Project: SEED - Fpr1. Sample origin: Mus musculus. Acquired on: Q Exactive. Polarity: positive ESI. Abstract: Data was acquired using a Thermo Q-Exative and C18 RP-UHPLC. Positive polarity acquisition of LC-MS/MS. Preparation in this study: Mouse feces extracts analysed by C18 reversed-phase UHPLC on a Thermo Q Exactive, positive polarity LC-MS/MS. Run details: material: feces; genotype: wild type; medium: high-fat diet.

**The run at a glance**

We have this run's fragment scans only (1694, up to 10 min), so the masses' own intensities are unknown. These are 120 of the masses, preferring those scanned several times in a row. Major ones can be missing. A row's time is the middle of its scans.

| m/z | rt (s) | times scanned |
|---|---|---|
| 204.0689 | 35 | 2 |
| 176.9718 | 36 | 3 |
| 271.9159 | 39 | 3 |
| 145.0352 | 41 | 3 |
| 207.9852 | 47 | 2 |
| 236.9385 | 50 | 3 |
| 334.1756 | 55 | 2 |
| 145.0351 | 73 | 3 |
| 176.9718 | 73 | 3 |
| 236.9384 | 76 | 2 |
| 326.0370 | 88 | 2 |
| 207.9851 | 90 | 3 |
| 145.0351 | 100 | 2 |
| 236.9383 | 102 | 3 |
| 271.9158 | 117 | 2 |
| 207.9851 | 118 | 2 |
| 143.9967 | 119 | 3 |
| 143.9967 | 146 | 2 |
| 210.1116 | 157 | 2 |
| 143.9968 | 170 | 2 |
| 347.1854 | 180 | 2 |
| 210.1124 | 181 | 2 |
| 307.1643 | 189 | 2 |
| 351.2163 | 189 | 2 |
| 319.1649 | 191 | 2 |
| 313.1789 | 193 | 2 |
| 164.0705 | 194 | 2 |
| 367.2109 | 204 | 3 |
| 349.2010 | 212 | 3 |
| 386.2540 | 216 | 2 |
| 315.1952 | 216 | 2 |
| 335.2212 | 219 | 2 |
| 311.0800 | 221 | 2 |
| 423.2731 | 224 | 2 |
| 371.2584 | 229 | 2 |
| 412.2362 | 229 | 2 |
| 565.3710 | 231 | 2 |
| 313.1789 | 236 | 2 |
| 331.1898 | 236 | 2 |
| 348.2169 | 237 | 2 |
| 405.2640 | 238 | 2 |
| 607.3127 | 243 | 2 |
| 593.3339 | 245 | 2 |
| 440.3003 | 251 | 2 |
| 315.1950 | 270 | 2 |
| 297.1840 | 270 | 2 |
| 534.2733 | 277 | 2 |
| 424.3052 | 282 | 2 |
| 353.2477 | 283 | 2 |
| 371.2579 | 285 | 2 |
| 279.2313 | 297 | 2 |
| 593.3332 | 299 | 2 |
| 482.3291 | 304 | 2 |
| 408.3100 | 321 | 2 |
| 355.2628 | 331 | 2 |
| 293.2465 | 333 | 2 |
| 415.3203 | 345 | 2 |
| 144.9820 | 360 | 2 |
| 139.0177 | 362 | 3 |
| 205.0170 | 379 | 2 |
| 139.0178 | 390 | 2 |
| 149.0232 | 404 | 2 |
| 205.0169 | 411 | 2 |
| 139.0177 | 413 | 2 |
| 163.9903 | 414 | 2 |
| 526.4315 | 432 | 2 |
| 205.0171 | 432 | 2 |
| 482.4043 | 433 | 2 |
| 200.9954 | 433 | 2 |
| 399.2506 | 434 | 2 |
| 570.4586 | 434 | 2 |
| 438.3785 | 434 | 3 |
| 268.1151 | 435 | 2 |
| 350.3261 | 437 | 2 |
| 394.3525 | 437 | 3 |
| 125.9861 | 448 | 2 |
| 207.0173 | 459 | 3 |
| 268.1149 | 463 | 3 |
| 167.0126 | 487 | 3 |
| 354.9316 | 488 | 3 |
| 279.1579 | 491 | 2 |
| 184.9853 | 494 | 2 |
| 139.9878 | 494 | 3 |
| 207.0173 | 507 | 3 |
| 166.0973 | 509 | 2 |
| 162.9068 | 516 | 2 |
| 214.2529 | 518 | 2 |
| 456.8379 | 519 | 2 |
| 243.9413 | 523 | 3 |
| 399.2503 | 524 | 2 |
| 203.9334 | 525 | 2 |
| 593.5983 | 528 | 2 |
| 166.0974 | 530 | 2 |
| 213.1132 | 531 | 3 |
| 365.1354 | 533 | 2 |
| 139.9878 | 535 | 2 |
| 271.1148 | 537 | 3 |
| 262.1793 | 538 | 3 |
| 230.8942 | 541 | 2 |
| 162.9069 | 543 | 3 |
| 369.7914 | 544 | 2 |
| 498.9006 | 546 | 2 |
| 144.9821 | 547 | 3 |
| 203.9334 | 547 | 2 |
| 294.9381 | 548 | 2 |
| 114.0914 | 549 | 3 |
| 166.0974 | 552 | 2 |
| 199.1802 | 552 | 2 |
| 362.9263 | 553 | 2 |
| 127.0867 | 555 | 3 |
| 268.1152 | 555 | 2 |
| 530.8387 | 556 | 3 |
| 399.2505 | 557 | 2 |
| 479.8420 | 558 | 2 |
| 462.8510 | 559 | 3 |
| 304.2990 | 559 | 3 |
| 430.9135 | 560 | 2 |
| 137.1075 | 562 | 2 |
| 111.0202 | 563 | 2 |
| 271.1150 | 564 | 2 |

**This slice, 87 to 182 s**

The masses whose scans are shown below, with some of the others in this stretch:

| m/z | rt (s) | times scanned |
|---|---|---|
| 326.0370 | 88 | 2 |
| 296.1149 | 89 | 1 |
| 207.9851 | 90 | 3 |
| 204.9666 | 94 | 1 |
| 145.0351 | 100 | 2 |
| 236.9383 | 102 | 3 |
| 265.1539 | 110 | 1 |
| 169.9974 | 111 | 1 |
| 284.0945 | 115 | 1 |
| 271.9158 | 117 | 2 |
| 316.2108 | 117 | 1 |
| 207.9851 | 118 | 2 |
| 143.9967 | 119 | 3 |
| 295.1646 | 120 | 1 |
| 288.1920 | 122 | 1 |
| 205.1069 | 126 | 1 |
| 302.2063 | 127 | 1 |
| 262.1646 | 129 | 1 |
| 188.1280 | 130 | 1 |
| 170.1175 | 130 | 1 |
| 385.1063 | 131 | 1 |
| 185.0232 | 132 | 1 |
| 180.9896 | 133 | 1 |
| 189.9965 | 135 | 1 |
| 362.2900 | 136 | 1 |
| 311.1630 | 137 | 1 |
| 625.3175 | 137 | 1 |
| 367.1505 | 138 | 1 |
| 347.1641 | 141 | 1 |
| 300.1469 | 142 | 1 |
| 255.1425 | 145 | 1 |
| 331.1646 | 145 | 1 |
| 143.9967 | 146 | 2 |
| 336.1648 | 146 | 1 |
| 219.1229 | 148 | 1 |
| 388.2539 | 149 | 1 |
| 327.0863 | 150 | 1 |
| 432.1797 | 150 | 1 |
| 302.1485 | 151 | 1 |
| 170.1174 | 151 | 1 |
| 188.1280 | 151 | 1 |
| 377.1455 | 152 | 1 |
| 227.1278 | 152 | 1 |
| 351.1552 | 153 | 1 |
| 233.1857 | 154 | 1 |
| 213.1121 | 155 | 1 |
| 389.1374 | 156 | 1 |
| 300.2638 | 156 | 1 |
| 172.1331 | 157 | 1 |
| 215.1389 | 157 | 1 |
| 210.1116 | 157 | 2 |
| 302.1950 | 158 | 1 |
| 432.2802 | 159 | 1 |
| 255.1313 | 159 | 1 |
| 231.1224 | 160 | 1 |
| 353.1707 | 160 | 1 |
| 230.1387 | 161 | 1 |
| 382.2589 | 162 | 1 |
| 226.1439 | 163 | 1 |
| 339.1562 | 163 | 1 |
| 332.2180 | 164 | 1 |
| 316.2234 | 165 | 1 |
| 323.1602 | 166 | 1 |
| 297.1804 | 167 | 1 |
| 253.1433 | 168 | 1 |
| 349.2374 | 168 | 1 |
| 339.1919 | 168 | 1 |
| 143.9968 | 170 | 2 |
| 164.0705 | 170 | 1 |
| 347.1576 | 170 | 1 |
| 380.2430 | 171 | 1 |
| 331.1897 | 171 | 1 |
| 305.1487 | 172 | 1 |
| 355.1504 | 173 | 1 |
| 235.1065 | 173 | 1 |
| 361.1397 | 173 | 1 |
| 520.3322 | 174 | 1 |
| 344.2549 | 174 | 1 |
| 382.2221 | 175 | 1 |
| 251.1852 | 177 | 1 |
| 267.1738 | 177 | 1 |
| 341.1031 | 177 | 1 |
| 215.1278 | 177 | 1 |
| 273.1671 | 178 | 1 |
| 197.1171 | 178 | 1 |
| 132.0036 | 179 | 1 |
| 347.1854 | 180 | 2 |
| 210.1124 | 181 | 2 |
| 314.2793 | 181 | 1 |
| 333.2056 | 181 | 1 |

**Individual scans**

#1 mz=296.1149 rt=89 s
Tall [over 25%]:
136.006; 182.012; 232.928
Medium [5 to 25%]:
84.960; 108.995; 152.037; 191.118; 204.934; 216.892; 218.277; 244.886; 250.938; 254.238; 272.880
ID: Likely formula C11H21NO6S ([M+H]+, ion C11H22NO6S+). Class: Carboxylic acids and derivatives. A better scan would help confirm this.
Structure candidates for C11H21NO6S [M+H]+, most likely first:
- CCCCCC(=O)CC(NCCS(=O)(=O)O)C(=O)O (in silico): 15%
- other: 85%
Assigned peaks:
- 108.995 = C2H5O3S+ (C9H17NO3 lost)
- 136.006 = C3H6NO3S+ (C8H16O3 lost)
- 152.037 = C4H10NO3S+ (C7H12O3 lost)
- 182.012 = C4H8NO5S+ (C7H14O lost)

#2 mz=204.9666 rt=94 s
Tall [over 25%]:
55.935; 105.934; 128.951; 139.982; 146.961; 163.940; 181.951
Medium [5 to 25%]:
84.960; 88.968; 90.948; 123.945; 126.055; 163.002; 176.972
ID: Likely inorganic or metal-containing ion.

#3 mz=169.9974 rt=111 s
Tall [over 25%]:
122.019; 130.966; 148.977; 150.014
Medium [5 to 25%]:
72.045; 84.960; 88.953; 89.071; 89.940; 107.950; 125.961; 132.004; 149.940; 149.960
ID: Likely inorganic or metal-containing ion.

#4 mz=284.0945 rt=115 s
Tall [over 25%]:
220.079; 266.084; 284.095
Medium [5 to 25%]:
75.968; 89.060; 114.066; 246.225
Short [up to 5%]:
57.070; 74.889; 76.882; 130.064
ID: Ranked ion formulas (unconfirmed): C13H18NO4S+ 0.34. Mass differences fit H2O to 266.084, CH2O2 + H2O to 220.079. Small ions: 89.060 C4H9O2+, 57.070 C4H9+.

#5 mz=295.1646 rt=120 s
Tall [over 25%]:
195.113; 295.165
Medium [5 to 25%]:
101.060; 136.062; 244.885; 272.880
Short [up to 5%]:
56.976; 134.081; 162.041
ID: Likely formula C15H22N2O4 ([M+H]+, ion C15H23N2O4+). Class: Carboxylic acids and derivatives. A better scan would help confirm this.
Structure candidates for C15H22N2O4 [M+H]+, most likely first:
- H-Tyr-Ile-OH, CCC(C)C(NC(=O)C(N)Cc1ccc(O)cc1)C(=O)O: 10%
- H-Tyr-Leu-OH, CC(C)CC(NC(=O)C(N)Cc1ccc(O)cc1)C(=O)O: 9%
- other: 81%
Assigned peaks:
- 101.060 = C5H9O2+ (C10H14N2O2 lost)
- 134.081 = C5H12NO3+ (C10H11NO lost)
- 195.113 = C10H15N2O2+ (C5H8O2 lost)
- 295.165 = C15H23N2O4+ precursor

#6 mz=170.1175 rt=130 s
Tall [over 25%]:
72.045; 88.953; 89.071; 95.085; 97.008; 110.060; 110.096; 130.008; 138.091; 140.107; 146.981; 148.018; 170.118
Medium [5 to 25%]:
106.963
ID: Best ion formula, uncertain: C9H16NO2+.
Assigned peaks:
- 72.045 = C3H6NO+ (C6H10O lost)
- 95.085 = C7H11+ (C2H5NO2 lost)
- 110.060 = C6H8NO+ (C3H8O lost)
- 110.096 = C7H12N+ (C2H4O2 lost)
- 138.091 = C8H12NO+ (CH4O lost)
- 140.107 = C8H14NO+ (CH2O lost)
- 170.118 = C9H16NO2+ precursor

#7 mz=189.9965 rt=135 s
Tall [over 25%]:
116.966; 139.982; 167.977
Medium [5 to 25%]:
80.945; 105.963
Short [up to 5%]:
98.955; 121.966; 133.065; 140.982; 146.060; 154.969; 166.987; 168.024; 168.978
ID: Likely inorganic or metal-containing ion.

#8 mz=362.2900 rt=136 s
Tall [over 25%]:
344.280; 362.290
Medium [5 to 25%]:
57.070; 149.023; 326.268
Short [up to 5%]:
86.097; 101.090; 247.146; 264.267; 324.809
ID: Likely formula C19H39NO5 ([M+H]+, ion C19H40NO5+).
Structure candidates for C19H39NO5 [M+H]+, most likely first:
- CCCCCCCCCCCCN(C)CC1(O)OCC(O)C(O)C1O (in silico): 4%
- CCCCCCCCCCCCCNC(C=O)C(O)C(O)C(O)CO: 4%
- CCCCCCCCCCCCN(C)C1C(O)OC(CO)C(O)C1O (in silico): 3%
- other: 89%
Assigned peaks:
- 57.070 = C4H9+
- 86.097 = C5H12N+
- 344.280 = C19H38NO4+ (H2O lost)
- 362.290 = C19H40NO5+ precursor

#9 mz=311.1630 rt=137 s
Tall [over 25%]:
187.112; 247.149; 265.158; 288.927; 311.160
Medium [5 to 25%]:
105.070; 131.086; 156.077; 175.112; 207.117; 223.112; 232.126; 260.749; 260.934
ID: Ranked ion formulas (unconfirmed): C20H23O3+ 0.64. If C20H23O3+: fragment formulas: 265.158 C19H21O+, 247.149 C19H19+, 223.112 C16H15O+, 207.117 C16H15+, 187.112 C13H15O+, 175.112 C12H15O+, 131.086 C10H11+, 105.070 C8H9+. Mass differences fit CH2O2 to 265.158.

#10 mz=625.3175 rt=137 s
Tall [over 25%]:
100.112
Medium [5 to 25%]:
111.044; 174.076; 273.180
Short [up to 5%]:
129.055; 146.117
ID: Ranked ion formulas (unconfirmed): C27H49N2O14+ 0.30. Small ions: 111.044 C6H7O2+, 100.112 C6H14N+.

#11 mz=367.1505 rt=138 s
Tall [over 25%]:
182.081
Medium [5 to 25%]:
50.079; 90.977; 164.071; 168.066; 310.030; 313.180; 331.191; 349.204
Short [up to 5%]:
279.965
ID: Ranked ion formulas (unconfirmed): C17H23N2O7+ 0.11. Mass differences fit C8H13NO5 to 164.071. Small ions: 168.066 C8H10NO3+.

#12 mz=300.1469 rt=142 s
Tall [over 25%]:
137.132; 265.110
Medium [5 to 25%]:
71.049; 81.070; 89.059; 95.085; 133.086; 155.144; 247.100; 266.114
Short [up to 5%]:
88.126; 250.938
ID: Best ion formula, uncertain: C11H26NO6S+.
Assigned peaks:
- 71.049 = C4H7O+
- 81.070 = C6H9+
- 89.059 = C4H9O2+
- 95.085 = C7H11+
- 133.086 = C6H13O3+ (C5H13NO3S lost)
- 137.132 = C10H17+
- 155.144 = C10H19O+
- 247.100 = C11H19O4S+ (2 H2O + NH3 lost)
- 265.110 = C11H21O5S+ (H2O + NH3 lost)

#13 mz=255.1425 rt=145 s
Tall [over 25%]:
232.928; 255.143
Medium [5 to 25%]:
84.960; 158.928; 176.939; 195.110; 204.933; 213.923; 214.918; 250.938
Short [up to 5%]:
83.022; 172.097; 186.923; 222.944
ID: Small ions: 172.097 C8H14NO3+.

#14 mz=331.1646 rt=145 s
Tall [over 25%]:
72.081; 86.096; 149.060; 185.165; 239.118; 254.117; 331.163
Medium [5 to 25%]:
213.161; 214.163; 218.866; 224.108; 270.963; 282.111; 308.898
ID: Ranked ion formulas (unconfirmed): C18H23N2O4+ 0.90. Top candidate: [M+H]+ of C18H22N2O4. If C18H23N2O4+: fragments: 254.117 C16H16NO2+, 239.118 C15H15N2O+, 224.108 C15H14NO+, 149.060 C9H9O2+, 86.096 C5H12N+, 72.081 C4H10N+.

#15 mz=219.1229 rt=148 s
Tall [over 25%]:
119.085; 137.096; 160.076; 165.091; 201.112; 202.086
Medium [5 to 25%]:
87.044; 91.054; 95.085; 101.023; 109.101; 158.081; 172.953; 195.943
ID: [M+H]+ of C10H18O5; a weak lead is 4-hydroxydecanedioic acid, O=C(O)CCCCCC(O)CCC(=O)O or something close to it. Class: Hydroxy acids and derivatives.
Assigned peaks:
- 87.044 = C4H7O2+ (C6H12O3 lost)
- 91.054 = C7H7+
- 95.085 = C7H11+ (C3H8O5 lost)
- 101.023 = C4H5O3+ (C6H14O2 lost)
- 109.101 = C8H13+ (C2H6O5 lost)
- 119.085 = C9H11+
- 137.096 = C9H13O+
- 165.091 = C10H13O2+ (3 H2O lost)
- 201.112 = C10H17O4+ (H2O lost)

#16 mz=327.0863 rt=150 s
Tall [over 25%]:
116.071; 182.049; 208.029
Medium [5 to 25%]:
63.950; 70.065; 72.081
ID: Tentatively CSc1nc(NC(=O)NC(C(=O)O)C(C)O)c2[nH]cnc2n1 (C11H14N6O4S, [M+H]+).
Structure candidates for C11H14N6O4S [M+H]+, most likely first:
- CSc1nc(NC(=O)NC(C(=O)O)C(C)O)c2[nH]cnc2n1: 55%
- other: 45%
Assigned peaks:
- 70.065 = C4H8N+
- 72.081 = C4H10N+
- 116.071 = C5H10NO2+
- 182.049 = C6H8N5S+ (C5H7NO4 lost)
- 208.029 = C7H6N5OS+ (C4H9NO3 lost)

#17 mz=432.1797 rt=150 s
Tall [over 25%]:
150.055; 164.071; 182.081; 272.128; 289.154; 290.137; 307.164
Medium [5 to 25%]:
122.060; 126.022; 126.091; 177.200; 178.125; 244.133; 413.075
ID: Ranked ion formulas (unconfirmed): C18H30N3O7S+ 0.30. Small ions: 126.091 C7H12NO+, 122.060 C7H8NO+.

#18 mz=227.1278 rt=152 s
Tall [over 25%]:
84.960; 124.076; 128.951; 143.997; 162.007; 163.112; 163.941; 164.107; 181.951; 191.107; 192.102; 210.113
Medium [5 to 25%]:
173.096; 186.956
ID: Ion formula C12H19O4+; adduct and structure open. A better scan would help confirm this. Some main peaks are unassigned, so the spectrum may be mixed.

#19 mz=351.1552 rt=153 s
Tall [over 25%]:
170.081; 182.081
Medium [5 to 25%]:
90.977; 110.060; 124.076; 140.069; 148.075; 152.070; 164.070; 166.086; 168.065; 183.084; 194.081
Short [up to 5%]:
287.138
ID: Best ion formula, uncertain: C17H23N2O6+. A better scan would help confirm this.
Assigned peaks:
- 110.060 = C6H8NO+
- 124.076 = C7H10NO+
- 148.075 = C9H10NO+
- 152.070 = C8H10NO2+ (C9H13NO4 lost)
- 164.070 = C9H10NO2+ (C8H13NO4 lost)
- 166.086 = C9H12NO2+ (C8H11NO4 lost)
- 168.065 = C8H10NO3+ (C9H13NO3 lost)
- 170.081 = C8H12NO3+ (C9H11NO3 lost)
- 182.081 = C9H12NO3+ (C8H11NO3 lost)
- 194.081 = C10H12NO3+ (C7H11NO3 lost)

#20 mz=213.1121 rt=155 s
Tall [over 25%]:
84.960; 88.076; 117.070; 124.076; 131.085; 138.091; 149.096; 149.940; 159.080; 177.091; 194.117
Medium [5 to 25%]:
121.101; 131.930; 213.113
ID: Best ion formula, uncertain: C11H17O4+.
Assigned peaks:
- 117.070 = C9H9+
- 121.101 = C9H13+ (C2H4O4 lost)
- 131.085 = C10H11+
- 149.096 = C10H13O+ (CH2O2 + H2O lost)
- 159.080 = C11H11O+ (3 H2O lost)
- 177.091 = C11H13O2+ (2 H2O lost)
- 213.113 = C11H17O4+ precursor

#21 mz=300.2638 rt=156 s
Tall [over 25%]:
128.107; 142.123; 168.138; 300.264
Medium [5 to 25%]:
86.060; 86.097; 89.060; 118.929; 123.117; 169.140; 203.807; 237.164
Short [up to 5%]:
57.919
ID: Best ion formula, uncertain: C16H34N3O2+. A better scan would help confirm this.
Assigned peaks:
- 86.060 = C4H8NO+
- 86.097 = C5H12N+
- 123.117 = C9H15+ (C7H19N3O2 lost)
- 128.107 = C7H14NO+ (C9H20N2O lost)
- 142.123 = C8H16NO+ (C8H18N2O lost)
- 168.138 = C10H18NO+ (C6H16N2O lost)
- 300.264 = C16H34N3O2+ precursor

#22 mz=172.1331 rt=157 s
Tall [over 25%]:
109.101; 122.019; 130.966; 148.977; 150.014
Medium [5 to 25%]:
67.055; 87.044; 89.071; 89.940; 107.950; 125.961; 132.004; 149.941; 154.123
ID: Best ion formula, uncertain: C9H18NO2+. Some main peaks are unassigned, so the spectrum may be mixed.

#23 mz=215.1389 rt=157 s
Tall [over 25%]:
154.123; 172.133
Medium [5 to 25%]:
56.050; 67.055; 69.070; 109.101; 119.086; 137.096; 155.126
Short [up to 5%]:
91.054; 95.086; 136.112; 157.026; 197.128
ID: [M+H]+ of C10H18N2O3, probably Dethiobiotin, CC1NC(=O)NC1CCCCCC(=O)O.
Structure candidates for C10H18N2O3 [M+H]+, most likely first:
- Dethiobiotin, CC1NC(=O)NC1CCCCCC(=O)O: 78%
- other: 22%
Assigned peaks:
- 56.050 = C3H6N+ (C7H13NO3 lost)
- 67.055 = C5H7+ (C5H12N2O3 lost)
- 69.070 = C5H9+ (C5H10N2O3 lost)
- 95.086 = C7H11+ (C3H8N2O3 lost)
- 109.101 = C8H13+ (C2H6N2O3 lost)
- 119.086 = C9H11+
- 137.096 = C9H13O+ (CH6N2O2 lost)
- 154.123 = C9H16NO+ (CH3NO2 lost)
- 172.133 = C9H18NO2+ (HNCO lost)

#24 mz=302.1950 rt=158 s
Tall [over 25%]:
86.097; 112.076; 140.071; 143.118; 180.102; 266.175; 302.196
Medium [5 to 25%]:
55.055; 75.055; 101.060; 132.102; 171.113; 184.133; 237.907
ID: Likely formula C15H27NO5 ([M+H]+, ion C15H28NO5+). A better scan would help confirm this.
Assigned peaks:
- 55.055 = C4H7+
- 86.097 = C5H12N+
- 101.060 = C5H9O2+
- 112.076 = C6H10NO+ (C9H18O4 lost)
- 132.102 = C6H14NO2+ (C9H14O3 lost)
- 140.071 = C7H10NO2+ (C8H18O3 lost)
- 184.133 = C10H18NO2+ (C5H10O3 lost)
- 266.175 = C15H24NO3+ (2 H2O lost)
- 302.196 = C15H28NO5+ precursor

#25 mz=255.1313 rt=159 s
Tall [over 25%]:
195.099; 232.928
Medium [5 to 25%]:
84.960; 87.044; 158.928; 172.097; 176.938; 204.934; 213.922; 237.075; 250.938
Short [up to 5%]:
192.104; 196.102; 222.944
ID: Small ions: 172.097 C8H14NO3+, 87.044 C4H7O2+.

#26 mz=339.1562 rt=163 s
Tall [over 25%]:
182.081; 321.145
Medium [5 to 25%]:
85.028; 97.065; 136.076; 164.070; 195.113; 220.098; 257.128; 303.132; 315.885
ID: Mass differences fit H2O to 321.145. Small ions: 136.076 C8H10NO+, 97.065 C6H9O+, 85.028 C4H5O2+.

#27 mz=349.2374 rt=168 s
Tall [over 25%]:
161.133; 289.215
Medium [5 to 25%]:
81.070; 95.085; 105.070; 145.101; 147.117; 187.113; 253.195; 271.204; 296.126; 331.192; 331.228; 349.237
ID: Ion formula C21H33O4+; adduct and structure open.

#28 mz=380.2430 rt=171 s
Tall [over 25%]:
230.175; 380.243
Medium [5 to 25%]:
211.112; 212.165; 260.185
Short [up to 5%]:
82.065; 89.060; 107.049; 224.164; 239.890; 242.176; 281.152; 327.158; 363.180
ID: Likely formula C21H33NO5 ([M+H]+, ion C21H34NO5+). A better scan would help confirm this.
Assigned peaks:
- 82.065 = C5H8N+
- 107.049 = C7H7O+
- 212.165 = C12H22NO2+ (C9H12O3 lost)
- 224.164 = C13H22NO2+ (C8H12O3 lost)
- 230.175 = C12H24NO3+ (C9H10O2 lost)
- 242.176 = C13H24NO3+ (C8H10O2 lost)
- 260.185 = C13H26NO4+ (C8H8O lost)
- 380.243 = C21H34NO5+ precursor

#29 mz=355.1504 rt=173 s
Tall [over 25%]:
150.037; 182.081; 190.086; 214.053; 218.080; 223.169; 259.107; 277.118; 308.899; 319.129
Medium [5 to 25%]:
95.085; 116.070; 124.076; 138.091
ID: Best ion formula, uncertain: C16H23N2O7+. A better scan would help confirm this.
Assigned peaks:
- 95.085 = C7H11+
- 116.070 = C5H10NO2+
- 124.076 = C7H10NO+
- 138.091 = C8H12NO+
- 182.081 = C9H12NO3+ (C7H11NO4 lost)
- 190.086 = C11H12NO2+ (C5H11NO5 lost)
- 218.080 = C12H12NO3+ (C4H11NO4 lost)
- 223.169 = C14H23O2+ (C2N2O5 lost)
- 259.107 = C14H15N2O3+
- 277.118 = C14H17N2O4+ (C2H6O3 lost)
- 319.129 = C16H19N2O5+ (2 H2O lost)

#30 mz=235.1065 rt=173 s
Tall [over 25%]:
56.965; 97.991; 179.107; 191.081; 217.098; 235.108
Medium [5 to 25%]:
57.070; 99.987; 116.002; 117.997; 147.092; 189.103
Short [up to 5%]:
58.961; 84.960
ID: Best ion formula, uncertain: C12H15N2O3+. A better scan would help confirm this.
Assigned peaks:
- 57.070 = C4H9+ (C8H6N2O3 lost)
- 147.092 = C9H11N2+ (C3H4O3 lost)
- 179.107 = C11H15O2+ (CN2O lost)
- 189.103 = C11H13N2O+ (CH2O2 lost)
- 191.081 = C10H11N2O2+ (C2H4O lost)
- 217.098 = C12H13N2O2+ (H2O lost)
- 235.108 = C12H15N2O3+ precursor

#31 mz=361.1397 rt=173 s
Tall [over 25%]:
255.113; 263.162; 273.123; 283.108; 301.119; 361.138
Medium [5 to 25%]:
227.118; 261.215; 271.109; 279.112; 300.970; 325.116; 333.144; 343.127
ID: Likely formula C18H20N2O6 ([M+H]+, ion C18H21N2O6+).
Assigned peaks:
- 227.118 = C14H15N2O+ (C4H6O5 lost)
- 255.113 = C15H15N2O2+ (C3H6O4 lost)
- 271.109 = C15H15N2O3+ (C3H6O3 lost)
- 273.123 = C15H17N2O3+ (C3H4O3 lost)
- 279.112 = C17H15N2O2+
- 283.108 = C16H15N2O3+ (C2H6O3 lost)
- 301.119 = C16H17N2O4+ (C2H4O2 lost)
- 333.144 = C17H21N2O5+ (CO lost)
- 361.138 = C18H21N2O6+ precursor

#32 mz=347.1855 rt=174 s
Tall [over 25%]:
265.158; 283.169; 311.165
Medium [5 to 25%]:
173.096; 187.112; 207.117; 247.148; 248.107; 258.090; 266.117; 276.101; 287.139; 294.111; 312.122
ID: Best ion formula, uncertain: C20H27O5+.
Assigned peaks:
- 173.096 = C12H13O+ (C8H14O4 lost)
- 187.112 = C13H15O+ (C7H12O4 lost)
- 247.148 = C19H19+
- 258.090 = C15H14O4+•
- 265.158 = C19H21O+
- 283.169 = C19H23O2+ (CH2O2 + H2O lost)
- 311.165 = C20H23O3+ (2 H2O lost)

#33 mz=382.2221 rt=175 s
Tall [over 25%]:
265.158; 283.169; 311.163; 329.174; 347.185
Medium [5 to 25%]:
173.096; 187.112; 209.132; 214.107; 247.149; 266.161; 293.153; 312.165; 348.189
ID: Likely formula C20H28O6 ([M+NH4]+, ion C20H32NO6+).
Assigned peaks:
- 173.096 = C12H13O+
- 187.112 = C13H15O+ (C7H17NO5 lost)
- 209.132 = C16H17+
- 214.107 = C10H16NO4+ (C10H16O2 lost)
- 247.149 = C19H19+
- 265.158 = C19H21O+
- 283.169 = C19H23O2+
- 293.153 = C20H21O2+
- 311.163 = C20H23O3+
- 329.174 = C20H25O4+ (2 H2O + NH3 lost)
- 347.185 = C20H27O5+ (H2O + NH3 lost)

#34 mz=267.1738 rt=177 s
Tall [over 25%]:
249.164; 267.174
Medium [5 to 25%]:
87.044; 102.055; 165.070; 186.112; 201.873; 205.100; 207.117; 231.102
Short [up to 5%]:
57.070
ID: Best ion formula, uncertain: C19H23O+.
Assigned peaks:
- 57.070 = C4H9+
- 165.070 = C13H9+ (C6H14O lost)
- 207.117 = C16H15+ (C3H8O lost)
- 249.164 = C19H21+ (H2O lost)
- 267.174 = C19H23O+ precursor

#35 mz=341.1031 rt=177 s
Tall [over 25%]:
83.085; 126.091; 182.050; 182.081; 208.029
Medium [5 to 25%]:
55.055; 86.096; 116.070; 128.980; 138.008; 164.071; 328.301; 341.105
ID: Small ions: 126.091 C7H12NO+, 116.070 C5H10NO2+, 86.096 C5H12N+, 83.085 C6H11+, 55.055 C4H7+.

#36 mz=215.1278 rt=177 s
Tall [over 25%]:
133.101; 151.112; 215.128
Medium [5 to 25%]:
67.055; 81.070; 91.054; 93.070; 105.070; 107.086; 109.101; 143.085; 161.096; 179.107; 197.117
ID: Tentatively the lipid FA 11:2;O2 (C11H18O4, [M+H]+).
Assigned peaks:
- 67.055 = C5H7+ (C6H12O4 lost)
- 81.070 = C6H9+ (C5H10O4 lost)
- 91.054 = C7H7+
- 93.070 = C7H9+ (C4H10O4 lost)
- 105.070 = C8H9+
- 107.086 = C8H11+ (C3H8O4 lost)
- 109.101 = C8H13+ (C3H6O4 lost)
- 133.101 = C10H13+
- 143.085 = C11H11+
- 151.112 = C10H15O+ (CH2O2 + H2O lost)
- 161.096 = C11H13O+ (3 H2O lost)
- 179.107 = C11H15O2+ (2 H2O lost)
- 197.117 = C11H17O3+ (H2O lost)
- 215.128 = C11H19O4+ precursor

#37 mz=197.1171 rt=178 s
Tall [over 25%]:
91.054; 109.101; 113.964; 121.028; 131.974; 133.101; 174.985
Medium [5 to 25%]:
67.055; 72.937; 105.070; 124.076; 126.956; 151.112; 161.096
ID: Elutes with scan 36, and together they fit one molecule, C11H18O4, as [M+H]+ there and [M+H-H2O]+ here. That would make the ion C11H17O3+.

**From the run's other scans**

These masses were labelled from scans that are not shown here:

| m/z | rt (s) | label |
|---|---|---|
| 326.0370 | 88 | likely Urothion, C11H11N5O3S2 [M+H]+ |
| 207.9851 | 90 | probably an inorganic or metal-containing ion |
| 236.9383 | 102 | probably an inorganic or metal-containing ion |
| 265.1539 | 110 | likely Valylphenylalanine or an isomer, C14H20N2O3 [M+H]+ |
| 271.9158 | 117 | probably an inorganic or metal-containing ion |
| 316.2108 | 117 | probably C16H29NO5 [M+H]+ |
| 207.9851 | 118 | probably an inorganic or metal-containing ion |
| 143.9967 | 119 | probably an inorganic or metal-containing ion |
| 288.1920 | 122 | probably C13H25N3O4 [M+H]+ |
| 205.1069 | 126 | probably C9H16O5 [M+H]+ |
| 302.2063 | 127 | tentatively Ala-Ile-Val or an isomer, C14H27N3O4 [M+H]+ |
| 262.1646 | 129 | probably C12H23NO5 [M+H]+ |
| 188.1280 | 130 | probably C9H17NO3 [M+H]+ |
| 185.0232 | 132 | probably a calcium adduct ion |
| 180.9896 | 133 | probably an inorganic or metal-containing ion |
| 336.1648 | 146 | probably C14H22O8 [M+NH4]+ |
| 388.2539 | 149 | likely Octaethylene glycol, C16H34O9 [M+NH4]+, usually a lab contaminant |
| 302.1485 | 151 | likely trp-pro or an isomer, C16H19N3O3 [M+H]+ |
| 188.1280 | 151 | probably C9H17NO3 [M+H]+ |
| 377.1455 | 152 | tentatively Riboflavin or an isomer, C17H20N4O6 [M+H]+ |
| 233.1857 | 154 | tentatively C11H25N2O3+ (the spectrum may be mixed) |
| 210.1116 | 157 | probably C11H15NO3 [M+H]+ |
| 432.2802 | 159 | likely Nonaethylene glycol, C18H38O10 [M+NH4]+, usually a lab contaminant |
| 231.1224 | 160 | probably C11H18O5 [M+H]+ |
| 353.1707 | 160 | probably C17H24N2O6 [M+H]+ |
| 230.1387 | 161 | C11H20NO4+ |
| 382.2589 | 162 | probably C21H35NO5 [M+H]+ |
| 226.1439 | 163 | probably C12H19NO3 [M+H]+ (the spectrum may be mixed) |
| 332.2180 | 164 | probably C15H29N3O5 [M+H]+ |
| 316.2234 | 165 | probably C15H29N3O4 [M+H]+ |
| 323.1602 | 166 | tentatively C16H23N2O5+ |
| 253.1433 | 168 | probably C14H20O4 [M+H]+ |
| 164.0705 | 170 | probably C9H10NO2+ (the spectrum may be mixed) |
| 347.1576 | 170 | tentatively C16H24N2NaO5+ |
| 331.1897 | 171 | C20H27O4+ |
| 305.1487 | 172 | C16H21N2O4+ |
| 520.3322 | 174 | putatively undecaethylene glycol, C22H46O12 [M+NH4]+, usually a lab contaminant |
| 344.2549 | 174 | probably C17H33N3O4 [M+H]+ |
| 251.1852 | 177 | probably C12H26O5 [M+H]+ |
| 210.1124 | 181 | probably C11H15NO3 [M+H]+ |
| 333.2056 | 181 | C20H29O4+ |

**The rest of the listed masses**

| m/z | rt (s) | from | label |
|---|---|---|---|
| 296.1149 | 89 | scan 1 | probably C11H21NO6S [M+H]+ |
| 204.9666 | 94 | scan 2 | probably an inorganic or metal-containing ion |
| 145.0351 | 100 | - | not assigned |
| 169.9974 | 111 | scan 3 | probably an inorganic or metal-containing ion |
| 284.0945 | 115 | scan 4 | not assigned |
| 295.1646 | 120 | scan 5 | probably C15H22N2O4 [M+H]+ |
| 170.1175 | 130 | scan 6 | tentatively C9H16NO2+ |
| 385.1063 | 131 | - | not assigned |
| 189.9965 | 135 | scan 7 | probably an inorganic or metal-containing ion |
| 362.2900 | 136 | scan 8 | probably C19H39NO5 [M+H]+ |
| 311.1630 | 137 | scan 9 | not assigned |
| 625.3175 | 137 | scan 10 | not assigned |
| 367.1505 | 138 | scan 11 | not assigned |
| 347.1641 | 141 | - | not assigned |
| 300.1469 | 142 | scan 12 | tentatively C11H26NO6S+ |
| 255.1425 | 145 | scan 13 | not assigned |
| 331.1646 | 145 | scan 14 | not assigned |
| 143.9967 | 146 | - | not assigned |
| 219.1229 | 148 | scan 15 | tentatively 4-hydroxydecanedioic acid or an isomer, C10H18O5 [M+H]+ |
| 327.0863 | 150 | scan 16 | tentatively CSc1nc(NC(=O)NC(C(=O)O)C(C)O)c2[nH]cnc2n1, C11H14N6O4S [M+H]+ |
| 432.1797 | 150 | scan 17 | not assigned |
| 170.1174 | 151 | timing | probably [M+H-H2O]+ of the molecule that gives 188.1280 (C9H17NO3) |
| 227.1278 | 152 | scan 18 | probably C12H19O4+ (the spectrum may be mixed) |
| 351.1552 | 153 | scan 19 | tentatively C17H23N2O6+ |
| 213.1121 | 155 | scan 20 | tentatively C11H17O4+ |
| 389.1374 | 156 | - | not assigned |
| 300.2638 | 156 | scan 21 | tentatively C16H34N3O2+ |
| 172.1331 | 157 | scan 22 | tentatively C9H18NO2+ (the spectrum may be mixed) |
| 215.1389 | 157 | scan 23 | likely Dethiobiotin, C10H18N2O3 [M+H]+ |
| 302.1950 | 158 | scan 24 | probably C15H27NO5 [M+H]+ |
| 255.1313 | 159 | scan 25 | not assigned |
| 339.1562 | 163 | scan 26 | not assigned |
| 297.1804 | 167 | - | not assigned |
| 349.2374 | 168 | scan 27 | probably C21H33O4+ |
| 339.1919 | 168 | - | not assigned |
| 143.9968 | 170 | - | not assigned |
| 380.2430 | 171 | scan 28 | probably C21H33NO5 [M+H]+ |
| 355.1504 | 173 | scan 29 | tentatively C16H23N2O7+ |
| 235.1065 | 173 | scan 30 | tentatively C12H15N2O3+ |
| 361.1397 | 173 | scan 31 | probably C18H20N2O6 [M+H]+ |
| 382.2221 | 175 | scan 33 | probably C20H28O6 [M+NH4]+ |
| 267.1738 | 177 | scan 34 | tentatively C19H23O+ |
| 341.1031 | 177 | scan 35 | not assigned |
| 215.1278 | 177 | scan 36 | tentatively FA 11:2;O2, C11H18O4 [M+H]+ |
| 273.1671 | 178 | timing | probably [M+Na]+ of the molecule that gives 251.1852 (C12H26O5) |
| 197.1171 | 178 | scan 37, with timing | probably [M+H-H2O]+ of the molecule that gives 215.1278 (tentatively FA 11:2;O2) |
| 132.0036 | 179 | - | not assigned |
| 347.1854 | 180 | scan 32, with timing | probably [M+H-H2O]+ of the molecule that gives 382.2221 (C20H28O6) |
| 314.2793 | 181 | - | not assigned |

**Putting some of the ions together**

- At 151 s, 2 masses probably come from one molecule, C9H17NO3: 188.1280 [M+H]+ and 170.1174 [M+H-H2O]+.
- At 175 s, 2 masses probably come from one molecule, C20H28O6: 382.2221 [M+NH4]+ and 347.1854 [M+H-H2O]+.
- At 177 s, 2 masses probably come from one molecule, C12H26O5: 251.1852 [M+H]+ and 273.1671 [M+Na]+.
- At 177 s, 2 masses probably come from one molecule, tentatively FA 11:2;O2 (C11H18O4): 215.1278 [M+H]+ and 197.1171 [M+H-H2O]+.